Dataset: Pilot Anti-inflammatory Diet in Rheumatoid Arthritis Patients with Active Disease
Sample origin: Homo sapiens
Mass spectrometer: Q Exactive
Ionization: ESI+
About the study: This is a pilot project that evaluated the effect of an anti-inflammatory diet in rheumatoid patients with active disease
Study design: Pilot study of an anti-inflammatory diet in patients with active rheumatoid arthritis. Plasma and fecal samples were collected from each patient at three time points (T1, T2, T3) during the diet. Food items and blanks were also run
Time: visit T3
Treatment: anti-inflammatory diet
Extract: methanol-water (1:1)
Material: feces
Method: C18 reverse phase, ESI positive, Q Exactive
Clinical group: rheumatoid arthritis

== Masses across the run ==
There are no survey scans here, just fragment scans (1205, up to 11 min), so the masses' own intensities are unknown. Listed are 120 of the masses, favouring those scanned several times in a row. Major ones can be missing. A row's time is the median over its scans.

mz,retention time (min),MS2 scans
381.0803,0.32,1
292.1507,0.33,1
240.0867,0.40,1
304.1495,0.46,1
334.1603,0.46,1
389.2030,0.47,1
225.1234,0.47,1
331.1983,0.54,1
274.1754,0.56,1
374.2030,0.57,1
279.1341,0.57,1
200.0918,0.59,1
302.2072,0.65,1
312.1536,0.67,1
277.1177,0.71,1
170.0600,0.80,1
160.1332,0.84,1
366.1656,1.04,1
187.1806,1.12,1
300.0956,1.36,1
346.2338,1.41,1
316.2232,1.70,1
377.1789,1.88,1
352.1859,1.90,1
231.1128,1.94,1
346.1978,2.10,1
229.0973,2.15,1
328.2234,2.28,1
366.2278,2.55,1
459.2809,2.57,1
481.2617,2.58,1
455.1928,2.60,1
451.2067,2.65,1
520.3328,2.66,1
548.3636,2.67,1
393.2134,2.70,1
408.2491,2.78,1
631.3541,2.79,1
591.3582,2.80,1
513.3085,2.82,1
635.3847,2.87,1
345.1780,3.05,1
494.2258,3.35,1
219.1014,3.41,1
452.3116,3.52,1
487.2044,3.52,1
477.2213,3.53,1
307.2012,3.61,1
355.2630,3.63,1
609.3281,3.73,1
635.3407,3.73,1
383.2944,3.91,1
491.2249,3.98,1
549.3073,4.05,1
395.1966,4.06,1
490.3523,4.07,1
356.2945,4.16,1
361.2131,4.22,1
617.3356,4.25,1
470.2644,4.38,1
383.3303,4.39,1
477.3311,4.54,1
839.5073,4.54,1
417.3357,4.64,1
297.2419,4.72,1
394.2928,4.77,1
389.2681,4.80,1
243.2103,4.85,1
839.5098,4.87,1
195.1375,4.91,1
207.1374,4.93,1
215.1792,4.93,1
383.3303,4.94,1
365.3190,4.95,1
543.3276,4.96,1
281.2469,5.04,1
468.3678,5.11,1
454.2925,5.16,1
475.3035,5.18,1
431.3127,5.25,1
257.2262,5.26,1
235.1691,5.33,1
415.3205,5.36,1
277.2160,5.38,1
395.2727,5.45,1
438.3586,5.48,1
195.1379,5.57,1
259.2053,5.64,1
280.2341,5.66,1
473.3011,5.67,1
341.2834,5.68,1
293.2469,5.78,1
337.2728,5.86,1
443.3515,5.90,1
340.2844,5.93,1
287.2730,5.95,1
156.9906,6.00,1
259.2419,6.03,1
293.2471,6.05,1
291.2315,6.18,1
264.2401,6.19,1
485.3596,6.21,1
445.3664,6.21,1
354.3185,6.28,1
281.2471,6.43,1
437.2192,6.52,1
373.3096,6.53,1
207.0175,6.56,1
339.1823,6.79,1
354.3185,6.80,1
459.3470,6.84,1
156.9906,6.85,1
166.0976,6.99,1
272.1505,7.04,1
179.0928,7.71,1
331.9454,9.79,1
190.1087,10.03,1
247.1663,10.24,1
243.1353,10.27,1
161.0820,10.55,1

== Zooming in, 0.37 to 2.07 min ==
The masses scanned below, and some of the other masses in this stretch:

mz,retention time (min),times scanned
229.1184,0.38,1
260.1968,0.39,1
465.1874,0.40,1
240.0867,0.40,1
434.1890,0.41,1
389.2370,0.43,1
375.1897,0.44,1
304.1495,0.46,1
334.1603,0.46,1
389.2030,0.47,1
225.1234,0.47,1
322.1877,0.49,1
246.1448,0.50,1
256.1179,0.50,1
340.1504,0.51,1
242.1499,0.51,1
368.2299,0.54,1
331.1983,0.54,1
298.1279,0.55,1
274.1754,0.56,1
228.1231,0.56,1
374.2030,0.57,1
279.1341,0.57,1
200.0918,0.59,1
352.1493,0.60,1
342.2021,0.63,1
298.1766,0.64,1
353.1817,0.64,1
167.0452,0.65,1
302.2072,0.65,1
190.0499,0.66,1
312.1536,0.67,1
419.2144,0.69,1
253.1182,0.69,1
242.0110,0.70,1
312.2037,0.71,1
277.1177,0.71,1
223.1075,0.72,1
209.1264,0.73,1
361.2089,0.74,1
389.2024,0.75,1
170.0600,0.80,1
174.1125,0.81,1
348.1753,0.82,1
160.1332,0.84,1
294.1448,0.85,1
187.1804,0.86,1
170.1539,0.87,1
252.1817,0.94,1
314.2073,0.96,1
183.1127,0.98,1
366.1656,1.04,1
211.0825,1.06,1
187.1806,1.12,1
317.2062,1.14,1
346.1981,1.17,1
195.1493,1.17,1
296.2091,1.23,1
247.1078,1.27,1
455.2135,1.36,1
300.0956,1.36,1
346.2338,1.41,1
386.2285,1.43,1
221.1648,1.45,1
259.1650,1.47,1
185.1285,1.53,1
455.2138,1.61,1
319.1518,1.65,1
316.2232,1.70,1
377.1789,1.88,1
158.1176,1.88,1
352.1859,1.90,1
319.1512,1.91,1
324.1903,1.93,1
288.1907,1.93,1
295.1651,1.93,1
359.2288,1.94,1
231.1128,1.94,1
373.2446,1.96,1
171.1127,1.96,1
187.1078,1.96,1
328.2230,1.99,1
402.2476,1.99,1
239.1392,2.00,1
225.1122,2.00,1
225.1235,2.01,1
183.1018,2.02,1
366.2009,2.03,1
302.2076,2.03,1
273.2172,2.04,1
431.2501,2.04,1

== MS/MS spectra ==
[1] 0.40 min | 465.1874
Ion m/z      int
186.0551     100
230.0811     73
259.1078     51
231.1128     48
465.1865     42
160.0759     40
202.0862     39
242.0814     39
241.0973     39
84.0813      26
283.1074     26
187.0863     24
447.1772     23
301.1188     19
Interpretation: Precursor loses H2O to 447.1772. Fragments with one fitting formula: 84.0813 C5H10N+. Possible markers: 84.0813 (lysine or pipecolate immonium). Tentative formulas, best first: C22H29N2O9+, score 0.46.

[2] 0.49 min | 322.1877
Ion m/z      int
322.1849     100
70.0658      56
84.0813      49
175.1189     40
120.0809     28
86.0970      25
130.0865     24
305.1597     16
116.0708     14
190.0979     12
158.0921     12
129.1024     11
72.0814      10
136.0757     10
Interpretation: Tentative formulas, best first: C15H24N5O3+, score 0.90. If right, neutral C15H23N5O3, [M+H]+. Under C15H24N5O3+: assigned product ions: 305.1597 C15H21N4O3+, 190.0979 C10H12N3O+, 175.1189 C6H15N4O2+, 158.0921 C6H12N3O2+, 136.0757 C8H10NO+, 130.0865 C6H12NO2+, 129.1024 C6H13N2O+, 120.0809 C8H10N+, 116.0708 C5H10NO2+, 86.0970 C5H12N+, 84.0813 C5H10N+, 72.0814 C4H10N+, 70.0658 C4H8N+.

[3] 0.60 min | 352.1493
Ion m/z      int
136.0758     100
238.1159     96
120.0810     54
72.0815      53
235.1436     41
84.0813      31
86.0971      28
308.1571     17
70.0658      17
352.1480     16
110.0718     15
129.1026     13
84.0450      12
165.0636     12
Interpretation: Ion C14H23N3NaO6+, likely [M+Na]+ of C14H23N3O6; structure open.
Assigned peaks: 70.0658 C4H8N+; 72.0815 C4H10N+; 84.0450 C4H6NO+; 84.0813 C5H10N+; 86.0971 C5H12N+; 110.0718 C5H8N3+; 120.0810 C8H10N+; 129.1026 C6H13N2O+; 136.0758 C8H10NO+; 165.0636 C6H10N2NaO2+; 235.1436 C13H19N2O2+; 238.1159 C9H17N3NaO3+; 308.1571 C13H23N3NaO4+ loss of CO2; 352.1480 precursor

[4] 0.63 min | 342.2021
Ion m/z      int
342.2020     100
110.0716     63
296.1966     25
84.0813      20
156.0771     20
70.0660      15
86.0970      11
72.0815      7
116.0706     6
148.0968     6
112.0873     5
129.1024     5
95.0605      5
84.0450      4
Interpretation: Composition C16H28N3O5+; not identified further. This ion alone may not settle the call.
Assigned peaks: 70.0660 C4H8N+; 72.0815 C4H10N+; 84.0450 C4H6NO+; 84.0813 C5H10N+; 86.0970 C5H12N+; 95.0605 C5H7N2+; 110.0716 C5H8N3+; 112.0873 C5H10N3+; 116.0706 C5H10NO2+; 129.1024 C6H13N2O+; 148.0968 C6H14NO3+; 156.0771 C6H10N3O2+; 296.1966 C15H26N3O3+ loss of CH2O2; 342.2020 precursor

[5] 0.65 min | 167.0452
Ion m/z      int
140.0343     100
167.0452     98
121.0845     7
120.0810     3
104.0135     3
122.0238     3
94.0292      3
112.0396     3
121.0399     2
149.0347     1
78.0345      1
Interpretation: Ion C7H7N2O3+, likely [M+H]+ of C7H6N2O3; structure open.
Chance of each structure for C7H6N2O3 [M+H]+: 6-carbamoylpyridine-2-carboxylic acid, NC(=O)c1cccc(C(=O)O)n1 (14%); 2-carbamoylpyridine-4-carboxylic acid, NC(=O)c1cc(C(=O)O)ccn1 (5%); other (81%)
Assigned peaks: 140.0343 C6H6NO3+ loss of HCN; 167.0452 precursor

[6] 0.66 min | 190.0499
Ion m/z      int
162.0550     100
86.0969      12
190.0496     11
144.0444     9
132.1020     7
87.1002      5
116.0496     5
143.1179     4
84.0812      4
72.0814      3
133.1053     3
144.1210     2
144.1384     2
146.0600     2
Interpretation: Ion C10H8NO3+, likely [M+H]+ of C10H7NO3; structure open.
Assigned peaks: 116.0496 C8H6N+ loss of C2H2O3; 144.0444 C9H6NO+ loss of CH2O2; 162.0550 C9H8NO2+ loss of CO; 190.0496 precursor

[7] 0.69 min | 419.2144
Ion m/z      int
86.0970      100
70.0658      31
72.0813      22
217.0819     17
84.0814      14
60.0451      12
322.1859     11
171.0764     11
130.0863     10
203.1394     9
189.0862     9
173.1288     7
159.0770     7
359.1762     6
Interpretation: Ion C17H31N4O8+, likely [M+H]+ of C17H30N4O8; structure open.
Assigned peaks: 60.0451 C2H6NO+; 70.0658 C4H8N+; 72.0813 C4H10N+; 84.0814 C5H10N+; 86.0970 C5H12N+; 130.0863 C6H12NO2+; 159.0770 C6H11N2O3+; 171.0764 C7H11N2O3+; 173.1288 C8H17N2O2+; 203.1394 C9H19N2O3+; 217.0819 C8H13N2O5+; 322.1859 C14H28NO7+ loss of C3H3N3O

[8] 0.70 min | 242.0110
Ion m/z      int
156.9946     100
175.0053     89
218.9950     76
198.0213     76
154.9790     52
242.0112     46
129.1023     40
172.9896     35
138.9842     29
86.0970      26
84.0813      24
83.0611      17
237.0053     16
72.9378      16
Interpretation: Likely iron adduct ion: FeC8H12NO4+.

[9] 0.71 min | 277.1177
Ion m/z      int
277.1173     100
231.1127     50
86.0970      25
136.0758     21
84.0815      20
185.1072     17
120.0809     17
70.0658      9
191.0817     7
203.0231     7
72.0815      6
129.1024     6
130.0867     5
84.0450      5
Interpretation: Tentative composition C14H17N2O4+.
Assigned peaks: 70.0658 C4H8N+; 72.0815 C4H10N+; 84.0450 C4H6NO+; 84.0815 C5H10N+; 86.0970 C5H12N+; 120.0809 C8H10N+; 129.1024 C6H13N2O+; 130.0867 C6H12NO2+; 136.0758 C8H10NO+; 185.1072 C12H13N2+ loss of C2H4O4; 191.0817 C10H11N2O2+ loss of C4H6O2; 231.1127 C13H15N2O2+ loss of CH2O2; 277.1173 precursor

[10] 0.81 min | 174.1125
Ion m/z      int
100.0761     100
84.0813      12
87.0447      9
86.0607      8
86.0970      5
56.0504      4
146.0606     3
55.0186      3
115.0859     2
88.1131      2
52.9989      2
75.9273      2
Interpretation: Ion C8H16NO3+, likely [M+H]+ of C8H15NO3; structure open.
Assigned peaks: 84.0813 C5H10N+ loss of C3H6O3; 86.0607 C4H8NO+ loss of C4H8O2; 86.0970 C5H12N+ loss of C3H4O3; 87.0447 C4H7O2+ loss of C4H9NO; 100.0761 C5H10NO+ loss of C3H6O2

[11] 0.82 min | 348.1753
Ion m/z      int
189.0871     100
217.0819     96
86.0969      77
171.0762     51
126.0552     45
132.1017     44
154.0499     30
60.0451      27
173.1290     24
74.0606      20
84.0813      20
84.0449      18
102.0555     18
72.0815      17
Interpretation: Ion C14H26N3O7+, likely [M+H]+ of C14H25N3O7; structure open.
Assigned peaks: 60.0451 C2H6NO+; 72.0815 C4H10N+; 74.0606 C3H8NO+; 84.0449 C4H6NO+; 84.0813 C5H10N+; 86.0969 C5H12N+; 102.0555 C4H8NO2+; 126.0552 C6H8NO2+; 132.1017 C6H14NO2+; 154.0499 C7H8NO3+; 171.0762 C7H11N2O3+; 173.1290 C8H17N2O2+; 189.0871 C7H13N2O4+; 217.0819 C8H13N2O5+

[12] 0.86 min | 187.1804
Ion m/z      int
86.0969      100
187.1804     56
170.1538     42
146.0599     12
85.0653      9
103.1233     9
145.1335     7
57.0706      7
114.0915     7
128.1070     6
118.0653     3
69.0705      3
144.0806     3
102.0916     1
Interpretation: Ion C10H23N2O+, likely [M+H]+ of C10H22N2O; structure open.
Chance of each structure for C10H22N2O [M+H]+: C5:0 Cadaverine, CCCCC(=O)NCCCCCN (in silico) (6%); N-(5-aminopentyl)-3-methylbutanamide, CC(C)CC(=O)NCCCCCN (in silico) (5%); other (89%)
Assigned peaks: 57.0706 C4H9+; 85.0653 C5H9O+; 86.0969 C5H12N+; 103.1233 C5H15N2+ loss of C5H8O; 114.0915 C6H12NO+ loss of C4H11N; 128.1070 C7H14NO+ loss of C3H9N; 145.1335 C7H17N2O+ loss of C3H6; 170.1538 C10H20NO+ loss of NH3; 187.1804 precursor

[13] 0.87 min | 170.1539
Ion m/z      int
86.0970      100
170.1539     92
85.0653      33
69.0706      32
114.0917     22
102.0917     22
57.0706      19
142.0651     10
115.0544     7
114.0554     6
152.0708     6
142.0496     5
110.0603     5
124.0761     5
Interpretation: Appears at about the same time as scan 12, and together they fit one molecule, C10H22N2O, as [M+H]+ there and [M+H-NH3]+ here. That would make the ion C10H20NO+.
Chance of each structure for C10H21NO2 [M+H-H2O]+: N-(4-hydroxypentyl)pentanamide, CCCCC(=O)NCCCC(C)O (17%); N-(3-hydroxypentyl)pentanamide, CCCCC(=O)NCCC(O)CC (4%); other (79%)
Assigned peaks: 57.0706 C4H9+; 69.0706 C5H9+; 85.0653 C5H9O+ loss of C5H11N; 86.0970 C5H12N+ loss of C5H8O; 102.0917 C5H12NO+ loss of C5H8; 114.0917 C6H12NO+ loss of C4H8; 170.1539 precursor

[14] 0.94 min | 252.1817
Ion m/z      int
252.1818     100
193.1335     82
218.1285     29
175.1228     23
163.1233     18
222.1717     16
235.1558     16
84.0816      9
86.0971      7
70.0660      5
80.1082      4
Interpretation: Tentative composition C12H22N5O+.
Chance of each structure for C12H21N5O [M+H]+: Arglecin, CC(C)Cc1ncc(CCCNC(=N)N)[nH]c1=O (26%); CC(C)C1C(=O)C(CCCNC(=N)N)=NC=C1N (13%); other (61%)
Assigned peaks: 70.0660 C4H8N+; 84.0816 C5H10N+; 86.0971 C5H12N+; 163.1233 C10H15N2+ loss of C2H7N3O; 175.1228 C11H15N2+ loss of CH7N3O; 193.1335 C11H17N2O+ loss of CH5N3; 222.1717 C11H20N5+ loss of CH2O; 235.1558 C12H19N4O+ loss of NH3; 252.1818 precursor

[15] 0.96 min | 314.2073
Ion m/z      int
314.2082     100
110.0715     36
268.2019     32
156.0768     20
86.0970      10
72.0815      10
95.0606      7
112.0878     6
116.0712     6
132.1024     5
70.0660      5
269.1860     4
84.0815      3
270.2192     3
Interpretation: Level 3: related to the [M+H]+ ion of a known compound, CCCCCCCCC(=O)NC(Cc1c[nH]cn1)C(=O)O, with +H2O (+18.0106 Da). Ion formula C15H28N3O4+. Reads as water added: a hydrated form, or a less dehydrated ion of the same compound. The scaffold is a hypothesis.
Assigned peaks: 70.0660 C4H8N+; 72.0815 C4H10N+; 84.0815 C5H10N+; 86.0970 C5H12N+; 95.0606 C5H7N2+; 110.0715 C5H8N3+; 112.0878 C5H10N3+; 116.0712 C5H10NO2+; 156.0768 C6H10N3O2+; 268.2019 C14H26N3O2+ loss of CH2O2; 269.1860 C14H25N2O3+ loss of CH3NO; 314.2082 precursor

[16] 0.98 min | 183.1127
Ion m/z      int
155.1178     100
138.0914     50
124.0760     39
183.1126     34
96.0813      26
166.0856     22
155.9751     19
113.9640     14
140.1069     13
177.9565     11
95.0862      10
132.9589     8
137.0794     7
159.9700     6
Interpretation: Ion C9H15N2O2+, likely [M+H]+ of C9H14N2O2; structure open.
Chance of each structure for C9H14N2O2 [M+H]+: 2,8-diazaspiro[5.5]undecane-1,7-dione, O=C1NCCCC12CCCNC2=O (29%); N-[(2E,4Z)-5-formamido-2-methylpenta-2,4-dienyl]acetamide, CC(=O)NCC(C)=CC=CNC=O (9%); 1,2,4-trimethyl-2,5-diazabicyclo[2.2.2]octane-3,6-dione, CN1C(=O)C2(C)CCC1(C)C(=O)N2 (6%); other (56%)
Assigned peaks: 95.0862 C7H11+ loss of C2H4N2O2; 96.0813 C6H10N+ loss of C3H5NO2; 124.0760 C7H10NO+ loss of C2H5NO; 138.0914 C8H12NO+ loss of CH3NO; 140.1069 C8H14NO+ loss of HNCO; 155.1178 C8H15N2O+ loss of CO; 166.0856 C9H12NO2+ loss of NH3; 183.1126 precursor

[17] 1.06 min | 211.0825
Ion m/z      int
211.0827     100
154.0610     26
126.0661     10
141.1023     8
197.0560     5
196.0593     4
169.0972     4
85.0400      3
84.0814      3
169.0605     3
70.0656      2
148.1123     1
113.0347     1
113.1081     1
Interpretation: [M+H]+ of C8H10N4O3, probably 1,3,7-trimethyluric acid, Cn1c(=O)c2c(nc(O)n2C)n(C)c1=O. Likely class: Imidazopyrimidines.
Chance of each structure for C8H10N4O3 [M+H]+: 1,3,7-trimethyluric acid, Cn1c(=O)c2c(nc(O)n2C)n(C)c1=O (72%); 1,3,9-trimethyluric acid, Cn1c(=O)c2[nH]c(=O)n(C)c2n(C)c1=O (6%); 1,7,9-trimethyl-3H-purine-2,6,8-trione, Cn1c(=O)[nH]c2c(c1=O)n(C)c(=O)n2C (6%); other (16%)
Assigned peaks: 70.0656 C4H8N+; 84.0814 C5H10N+; 85.0400 C3H5N2O+; 113.0347 C4H5N2O2+ loss of C4H6N2O; 126.0661 C5H8N3O+ loss of C3H3NO2; 154.0610 C6H8N3O2+ loss of C2H3NO; 169.0605 C7H9N2O3+ loss of CH2N2; 196.0593 C7H8N4O3+•; 211.0827 precursor

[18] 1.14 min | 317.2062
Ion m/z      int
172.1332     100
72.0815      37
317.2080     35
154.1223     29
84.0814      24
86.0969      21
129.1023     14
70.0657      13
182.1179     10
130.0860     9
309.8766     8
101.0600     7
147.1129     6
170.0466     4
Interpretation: Ion C15H29N2O5+, likely [M+H]+ of C15H28N2O5; structure open. Likely class: Carboxylic acids and derivatives.
Chance of each structure for C15H28N2O5 [M+H]+: CCC(O)CC(=O)NC(C(=O)NC(C(=O)O)C(C)C)C(C)C (in silico) (12%); other (88%)
Assigned peaks: 70.0657 C4H8N+; 72.0815 C4H10N+; 84.0814 C5H10N+; 86.0969 C5H12N+; 101.0600 C5H9O2+; 129.1023 C6H13N2O+; 130.0860 C6H12NO2+; 147.1129 C6H15N2O2+; 154.1223 C9H16NO+; 172.1332 C9H18NO2+; 182.1179 C10H16NO2+; 317.2080 precursor

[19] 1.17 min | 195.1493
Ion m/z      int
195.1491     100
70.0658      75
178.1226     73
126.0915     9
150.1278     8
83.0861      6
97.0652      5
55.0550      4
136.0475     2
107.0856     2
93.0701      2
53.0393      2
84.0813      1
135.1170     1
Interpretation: Composition C11H19N2O+; not identified further.
Assigned peaks: 55.0550 C4H7+; 70.0658 C4H8N+; 83.0861 C6H11+; 97.0652 C6H9O+ loss of C5H10N2; 126.0915 C7H12NO+ loss of C4H7N; 150.1278 C10H16N+ loss of CH3NO; 178.1226 C11H16NO+ loss of NH3; 195.1491 precursor

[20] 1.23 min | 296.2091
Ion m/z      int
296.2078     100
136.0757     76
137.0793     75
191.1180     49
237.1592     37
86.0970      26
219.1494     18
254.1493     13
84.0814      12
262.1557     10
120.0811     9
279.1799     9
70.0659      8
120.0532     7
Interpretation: Fragments with one fitting formula: 120.0811 C8H10N+, 86.0970 C5H12N+, 84.0814 C5H10N+, 70.0659 C4H8N+. Possible markers: 86.0970 (leucine or isoleucine immonium), 84.0814 (lysine or pipecolate immonium).

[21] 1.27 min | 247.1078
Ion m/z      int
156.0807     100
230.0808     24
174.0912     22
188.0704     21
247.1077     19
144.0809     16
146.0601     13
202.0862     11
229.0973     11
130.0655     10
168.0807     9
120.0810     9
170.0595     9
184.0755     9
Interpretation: Ion C13H15N2O3+, likely [M+H]+ of C13H14N2O3; structure open.
Chance of each structure for C13H14N2O3 [M+H]+: O=C(O)C1Cc2c([nH]c3ccccc23)C(CO)N1 (43%); 2-amino-5-(1H-indol-3-yl)-4-oxopentanoic acid, NC(CC(=O)Cc1c[nH]c2ccccc12)C(=O)O (4%); other (53%)
Assigned peaks: 120.0810 C8H10N+; 130.0655 C9H8N+; 144.0809 C10H10N+; 146.0601 C9H8NO+; 156.0807 C11H10N+ loss of C2H5NO3; 168.0807 C12H10N+ loss of CH5NO3; 170.0595 C11H8NO+ loss of C2H7NO2; 174.0912 C11H12NO+ loss of C2H3NO2; 184.0755 C12H10NO+ loss of CH5NO2; 188.0704 C11H10NO2+ loss of C2H5NO; 202.0862 C12H12NO2+ loss of CH3NO; 229.0973 C13H13N2O2+ loss of H2O; 230.0808 C13H12NO3+ loss of NH3; 247.1077 precursor

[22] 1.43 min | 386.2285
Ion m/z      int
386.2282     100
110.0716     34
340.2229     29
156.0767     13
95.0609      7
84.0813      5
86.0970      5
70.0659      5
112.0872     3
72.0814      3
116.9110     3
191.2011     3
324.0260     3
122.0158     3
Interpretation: Tentative composition C18H32N3O6+.
Assigned peaks: 70.0659 C4H8N+; 72.0814 C4H10N+; 84.0813 C5H10N+; 86.0970 C5H12N+; 95.0609 C5H7N2+; 110.0716 C5H8N3+; 112.0872 C5H10N3+; 156.0767 C6H10N3O2+; 340.2229 C17H30N3O4+ loss of CH2O2; 386.2282 precursor

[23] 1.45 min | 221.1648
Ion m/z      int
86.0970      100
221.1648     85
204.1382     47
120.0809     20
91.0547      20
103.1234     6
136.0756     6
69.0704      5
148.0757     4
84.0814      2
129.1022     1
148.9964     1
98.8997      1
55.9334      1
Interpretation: Ion C13H21N2O+, likely [M+H]+ of C13H20N2O; structure open. Likely class: Benzene and substituted derivatives.
Chance of each structure for C13H20N2O [M+H]+: N-(5-aminopentyl)-2-phenylacetamide, NCCCCCNC(=O)Cc1ccccc1 (in silico) (23%); other (77%)
Assigned peaks: 69.0704 C5H9+; 86.0970 C5H12N+; 91.0547 C7H7+; 103.1234 C5H15N2+; 120.0809 C8H10N+; 136.0756 C8H10NO+ loss of C5H11N; 204.1382 C13H18NO+ loss of NH3; 221.1648 precursor

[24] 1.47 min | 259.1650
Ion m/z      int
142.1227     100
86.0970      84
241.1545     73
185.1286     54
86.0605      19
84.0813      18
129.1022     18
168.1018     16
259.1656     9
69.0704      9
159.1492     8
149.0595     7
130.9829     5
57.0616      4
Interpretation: Ion C12H23N2O4+, likely [M+H]+ of C12H22N2O4; structure open. Likely class: Carboxylic acids and derivatives.
Chance of each structure for C12H22N2O4 [M+H]+: CCC(=O)NCCCCCNC(=O)CCC(=O)O (in silico) (22%); other (78%)
Assigned peaks: 69.0704 C5H9+; 84.0813 C5H10N+; 86.0605 C4H8NO+; 86.0970 C5H12N+; 129.1022 C6H13N2O+; 142.1227 C8H16NO+; 149.0595 C9H9O2+; 159.1492 C8H19N2O+; 168.1018 C9H14NO2+ loss of C3H9NO2; 185.1286 C9H17N2O2+ loss of C3H6O2; 241.1545 C12H21N2O3+ loss of H2O; 259.1656 precursor

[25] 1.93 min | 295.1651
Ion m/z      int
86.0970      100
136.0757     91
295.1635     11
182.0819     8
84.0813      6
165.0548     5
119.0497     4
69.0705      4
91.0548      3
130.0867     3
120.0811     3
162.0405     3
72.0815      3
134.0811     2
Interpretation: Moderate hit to Ile-Tyr, CCC(C)C(N)C(=O)NC(Cc1ccc(O)cc1)C(=O)O; C15H22N2O4 as [M+H]+. The formula is firmer than the structure.
Assigned peaks: 84.0813 C5H10N+; 86.0970 C5H12N+; 91.0548 C7H7+; 119.0497 C8H7O+; 120.0811 C8H10N+; 136.0757 C8H10NO+; 165.0548 C9H9O3+; 182.0819 C9H12NO3+; 295.1635 precursor

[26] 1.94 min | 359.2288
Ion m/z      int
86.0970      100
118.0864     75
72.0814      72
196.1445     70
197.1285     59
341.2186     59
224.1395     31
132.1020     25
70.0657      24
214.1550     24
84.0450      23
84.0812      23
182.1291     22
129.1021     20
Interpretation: Ion C16H31N4O5+, likely [M+H]+ of C16H30N4O5; structure open.
Chance of each structure for C16H30N4O5 [M+H]+: Gln-Leu-Val, CC(C)CC(NC(=O)C(N)CCC(N)=O)C(=O)NC(C(=O)O)C(C)C (12%); Gln-Ile-Val, CCC(C)C(NC(=O)C(N)CCC(N)=O)C(=O)NC(C(=O)O)C(C)C (8%); other (80%)
Assigned peaks: 70.0657 C4H8N+; 72.0814 C4H10N+; 84.0450 C4H6NO+; 84.0812 C5H10N+; 86.0970 C5H12N+; 118.0864 C5H12NO2+; 129.1021 C6H13N2O+; 132.1020 C6H14NO2+; 182.1291 C9H16N3O+; 196.1445 C10H18N3O+; 197.1285 C10H17N2O2+; 214.1550 C10H20N3O2+; 224.1395 C11H18N3O2+; 341.2186 C16H29N4O4+ loss of H2O

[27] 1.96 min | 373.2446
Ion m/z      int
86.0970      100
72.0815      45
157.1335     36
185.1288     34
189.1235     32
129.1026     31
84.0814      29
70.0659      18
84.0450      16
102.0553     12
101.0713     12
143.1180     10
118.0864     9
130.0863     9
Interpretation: Ion C17H33N4O5+, likely [M+H]+ of C17H32N4O5; structure open. Likely class: Polypeptides.
Assigned peaks: 70.0659 C4H8N+; 72.0815 C4H10N+; 84.0450 C4H6NO+; 84.0814 C5H10N+; 86.0970 C5H12N+; 101.0713 C4H9N2O+; 102.0553 C4H8NO2+; 118.0864 C5H12NO2+; 129.1026 C6H13N2O+; 130.0863 C6H12NO2+; 143.1180 C7H15N2O+; 157.1335 C8H17N2O+; 185.1288 C9H17N2O2+; 189.1235 C8H17N2O3+

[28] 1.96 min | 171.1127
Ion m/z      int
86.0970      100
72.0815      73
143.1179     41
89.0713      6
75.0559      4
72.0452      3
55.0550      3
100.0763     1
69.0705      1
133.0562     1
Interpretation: Composition C8H15N2O2+; not identified further. Likely class: Carboxylic acids and derivatives.
Assigned peaks: 72.0815 C4H10N+ loss of C4H5NO2; 75.0559 C2H7N2O+ loss of C6H8O; 86.0970 C5H12N+ loss of C3H3NO2; 89.0713 C3H9N2O+ loss of C5H6O; 143.1179 C7H15N2O+ loss of CO

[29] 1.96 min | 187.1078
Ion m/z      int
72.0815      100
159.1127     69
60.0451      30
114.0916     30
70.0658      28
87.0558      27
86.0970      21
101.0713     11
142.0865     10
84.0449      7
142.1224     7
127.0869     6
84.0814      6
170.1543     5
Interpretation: Composition C8H15N2O3+; not identified further.
Chance of each structure for C8H14N2O3 [M+H]+: 3-(hydroxymethyl)-6-propan-2-ylpiperazine-2,5-dione, CC(C)C1NC(=O)C(CO)NC1=O (33%); other (67%)
Assigned peaks: 60.0451 C2H6NO+; 70.0658 C4H8N+; 72.0815 C4H10N+; 84.0449 C4H6NO+; 84.0814 C5H10N+; 86.0970 C5H12N+; 87.0558 C3H7N2O+; 101.0713 C4H9N2O+ loss of C4H6O2; 114.0916 C6H12NO+ loss of C2H3NO2; 127.0869 C6H11N2O+ loss of C2H4O2; 142.0865 C7H12NO2+ loss of CH3NO; 159.1127 C7H15N2O2+ loss of CO

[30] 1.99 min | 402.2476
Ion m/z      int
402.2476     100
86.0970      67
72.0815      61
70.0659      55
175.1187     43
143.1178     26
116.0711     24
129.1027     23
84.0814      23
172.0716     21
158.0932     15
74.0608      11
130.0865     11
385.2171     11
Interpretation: [M+H]+ of C16H31N7O5; a weak lead is asparagylisoleucylarginine, CCC(C)C(NC(=O)C(N)CC(N)=O)C(=O)NC(CCCN=C(N)N)C(=O)O or something close to it. Likely class: Polypeptides.
Assigned peaks: 70.0659 C4H8N+; 72.0815 C4H10N+; 74.0608 C3H8NO+; 84.0814 C5H10N+; 86.0970 C5H12N+; 116.0711 C5H10NO2+; 129.1027 C6H13N2O+; 130.0865 C6H12NO2+; 143.1178 C7H15N2O+; 158.0932 C6H12N3O2+; 172.0716 C6H10N3O3+; 175.1187 C6H15N4O2+; 402.2476 precursor

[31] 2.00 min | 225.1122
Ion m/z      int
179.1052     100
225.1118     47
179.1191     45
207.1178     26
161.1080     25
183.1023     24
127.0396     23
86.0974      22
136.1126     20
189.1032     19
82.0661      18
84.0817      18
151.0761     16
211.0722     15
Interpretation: Precursor loses C2H2O to 183.1023. Fragments with one fitting formula: 161.1080 C10H13N2+, 151.0761 C9H11O2+, 127.0396 C6H7O3+.

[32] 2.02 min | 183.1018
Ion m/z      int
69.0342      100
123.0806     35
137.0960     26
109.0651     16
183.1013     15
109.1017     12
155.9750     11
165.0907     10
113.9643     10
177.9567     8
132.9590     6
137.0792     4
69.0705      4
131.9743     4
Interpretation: Composition C10H15O3+; not identified further.
Assigned peaks: 69.0342 C4H5O+; 69.0705 C5H9+; 109.0651 C7H9O+ loss of C3H6O2; 109.1017 C8H13+ loss of C2H2O3; 123.0806 C8H11O+ loss of C2H4O2; 137.0960 C9H13O+ loss of CH2O2; 165.0907 C10H13O2+ loss of H2O; 183.1013 precursor

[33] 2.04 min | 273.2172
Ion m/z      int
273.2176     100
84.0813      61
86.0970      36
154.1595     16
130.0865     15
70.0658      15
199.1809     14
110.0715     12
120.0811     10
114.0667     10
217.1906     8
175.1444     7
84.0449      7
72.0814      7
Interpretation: Ion C14H29N2O3+, likely [M+H]+ of C14H28N2O3; structure open.
Assigned peaks: 70.0658 C4H8N+; 72.0814 C4H10N+; 84.0449 C4H6NO+; 84.0813 C5H10N+; 86.0970 C5H12N+; 120.0811 C8H10N+; 130.0865 C6H12NO2+; 154.1595 C10H20N+; 175.1444 C8H19N2O2+ loss of C6H10O; 199.1809 C11H23N2O+ loss of C3H6O2; 217.1906 C11H25N2O2+ loss of C3H4O; 273.2176 precursor

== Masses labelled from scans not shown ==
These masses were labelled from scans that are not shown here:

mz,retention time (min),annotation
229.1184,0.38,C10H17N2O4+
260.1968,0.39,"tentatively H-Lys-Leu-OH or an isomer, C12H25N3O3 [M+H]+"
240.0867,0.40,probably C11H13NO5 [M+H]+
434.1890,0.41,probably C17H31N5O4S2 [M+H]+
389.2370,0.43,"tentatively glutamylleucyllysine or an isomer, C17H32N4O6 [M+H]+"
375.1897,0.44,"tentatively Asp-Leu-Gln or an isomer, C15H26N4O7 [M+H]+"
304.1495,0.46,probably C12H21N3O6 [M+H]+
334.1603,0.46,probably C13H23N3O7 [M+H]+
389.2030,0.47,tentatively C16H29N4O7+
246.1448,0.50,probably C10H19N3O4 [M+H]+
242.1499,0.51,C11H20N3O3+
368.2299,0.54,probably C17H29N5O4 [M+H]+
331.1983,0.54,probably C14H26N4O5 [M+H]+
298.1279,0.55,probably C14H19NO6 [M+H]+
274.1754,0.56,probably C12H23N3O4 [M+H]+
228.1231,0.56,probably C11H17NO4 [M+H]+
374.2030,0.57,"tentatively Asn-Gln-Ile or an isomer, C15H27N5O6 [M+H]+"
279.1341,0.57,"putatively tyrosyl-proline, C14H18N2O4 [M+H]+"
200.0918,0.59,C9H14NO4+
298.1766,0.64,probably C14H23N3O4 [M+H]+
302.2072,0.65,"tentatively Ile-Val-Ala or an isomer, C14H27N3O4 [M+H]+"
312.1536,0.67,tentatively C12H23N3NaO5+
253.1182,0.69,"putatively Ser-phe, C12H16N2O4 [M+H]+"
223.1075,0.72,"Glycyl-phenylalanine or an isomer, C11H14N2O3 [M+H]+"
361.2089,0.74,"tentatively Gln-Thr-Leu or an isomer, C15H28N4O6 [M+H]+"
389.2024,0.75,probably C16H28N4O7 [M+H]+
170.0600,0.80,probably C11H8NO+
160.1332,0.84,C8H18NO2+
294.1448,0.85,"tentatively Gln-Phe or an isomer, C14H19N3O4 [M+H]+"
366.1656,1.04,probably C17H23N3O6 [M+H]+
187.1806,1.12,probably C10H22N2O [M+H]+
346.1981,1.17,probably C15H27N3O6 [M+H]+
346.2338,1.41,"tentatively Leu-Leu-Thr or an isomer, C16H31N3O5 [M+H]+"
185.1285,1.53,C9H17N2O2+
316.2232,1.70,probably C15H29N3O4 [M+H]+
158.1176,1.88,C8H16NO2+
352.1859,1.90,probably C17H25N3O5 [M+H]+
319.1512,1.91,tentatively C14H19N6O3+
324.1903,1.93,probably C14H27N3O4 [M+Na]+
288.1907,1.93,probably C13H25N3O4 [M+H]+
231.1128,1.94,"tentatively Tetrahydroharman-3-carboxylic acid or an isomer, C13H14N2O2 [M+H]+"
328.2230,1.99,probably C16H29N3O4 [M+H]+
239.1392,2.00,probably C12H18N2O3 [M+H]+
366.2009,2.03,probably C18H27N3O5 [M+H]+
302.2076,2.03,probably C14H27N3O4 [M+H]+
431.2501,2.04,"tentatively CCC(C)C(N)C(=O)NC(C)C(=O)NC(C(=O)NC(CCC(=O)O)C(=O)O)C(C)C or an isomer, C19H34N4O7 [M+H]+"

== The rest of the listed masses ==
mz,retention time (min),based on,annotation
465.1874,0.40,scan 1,no label
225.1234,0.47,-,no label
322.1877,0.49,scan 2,no label
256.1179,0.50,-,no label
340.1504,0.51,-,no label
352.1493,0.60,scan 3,probably C14H23N3O6 [M+Na]+
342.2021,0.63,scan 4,probably C16H28N3O5+
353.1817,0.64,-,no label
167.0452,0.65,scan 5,probably C7H6N2O3 [M+H]+
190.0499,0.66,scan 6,probably C10H7NO3 [M+H]+
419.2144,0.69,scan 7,probably C17H30N4O8 [M+H]+
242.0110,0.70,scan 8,probably an iron adduct ion
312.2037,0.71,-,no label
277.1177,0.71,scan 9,tentatively C14H17N2O4+
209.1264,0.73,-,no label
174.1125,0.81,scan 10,probably C8H15NO3 [M+H]+
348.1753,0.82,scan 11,probably C14H25N3O7 [M+H]+
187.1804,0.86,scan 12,probably C10H22N2O [M+H]+
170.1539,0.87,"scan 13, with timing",probably [M+H-NH3]+ of the molecule that gives 187.1804 (C10H22N2O)
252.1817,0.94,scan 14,tentatively C12H22N5O+
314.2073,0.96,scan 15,C15H28N3O4+
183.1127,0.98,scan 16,probably C9H14N2O2 [M+H]+
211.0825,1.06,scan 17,"likely 1,3,7-trimethyluric acid, C8H10N4O3 [M+H]+"
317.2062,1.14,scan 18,probably C15H28N2O5 [M+H]+
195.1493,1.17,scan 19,C11H19N2O+
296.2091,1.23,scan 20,no label
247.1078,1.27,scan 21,probably C13H14N2O3 [M+H]+
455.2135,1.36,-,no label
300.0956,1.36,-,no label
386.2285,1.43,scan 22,tentatively C18H32N3O6+
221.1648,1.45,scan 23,probably C13H20N2O [M+H]+
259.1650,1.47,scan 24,probably C12H22N2O4 [M+H]+
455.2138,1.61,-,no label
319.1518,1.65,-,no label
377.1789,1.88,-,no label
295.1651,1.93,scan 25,"tentatively Ile-Tyr or an isomer, C15H22N2O4 [M+H]+"
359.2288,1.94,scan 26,probably C16H30N4O5 [M+H]+
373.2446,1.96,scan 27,probably C17H32N4O5 [M+H]+
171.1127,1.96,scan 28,C8H15N2O2+
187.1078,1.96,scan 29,C8H15N2O3+
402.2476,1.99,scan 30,"tentatively asparagylisoleucylarginine or an isomer, C16H31N7O5 [M+H]+"
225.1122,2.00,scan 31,no label
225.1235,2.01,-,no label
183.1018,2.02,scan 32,C10H15O3+
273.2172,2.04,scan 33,probably C14H28N2O3 [M+H]+

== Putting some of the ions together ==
- At 0.86 min, 2 masses probably come from one molecule, C10H22N2O: 187.1804 [M+H]+ and 170.1539 [M+H-NH3]+.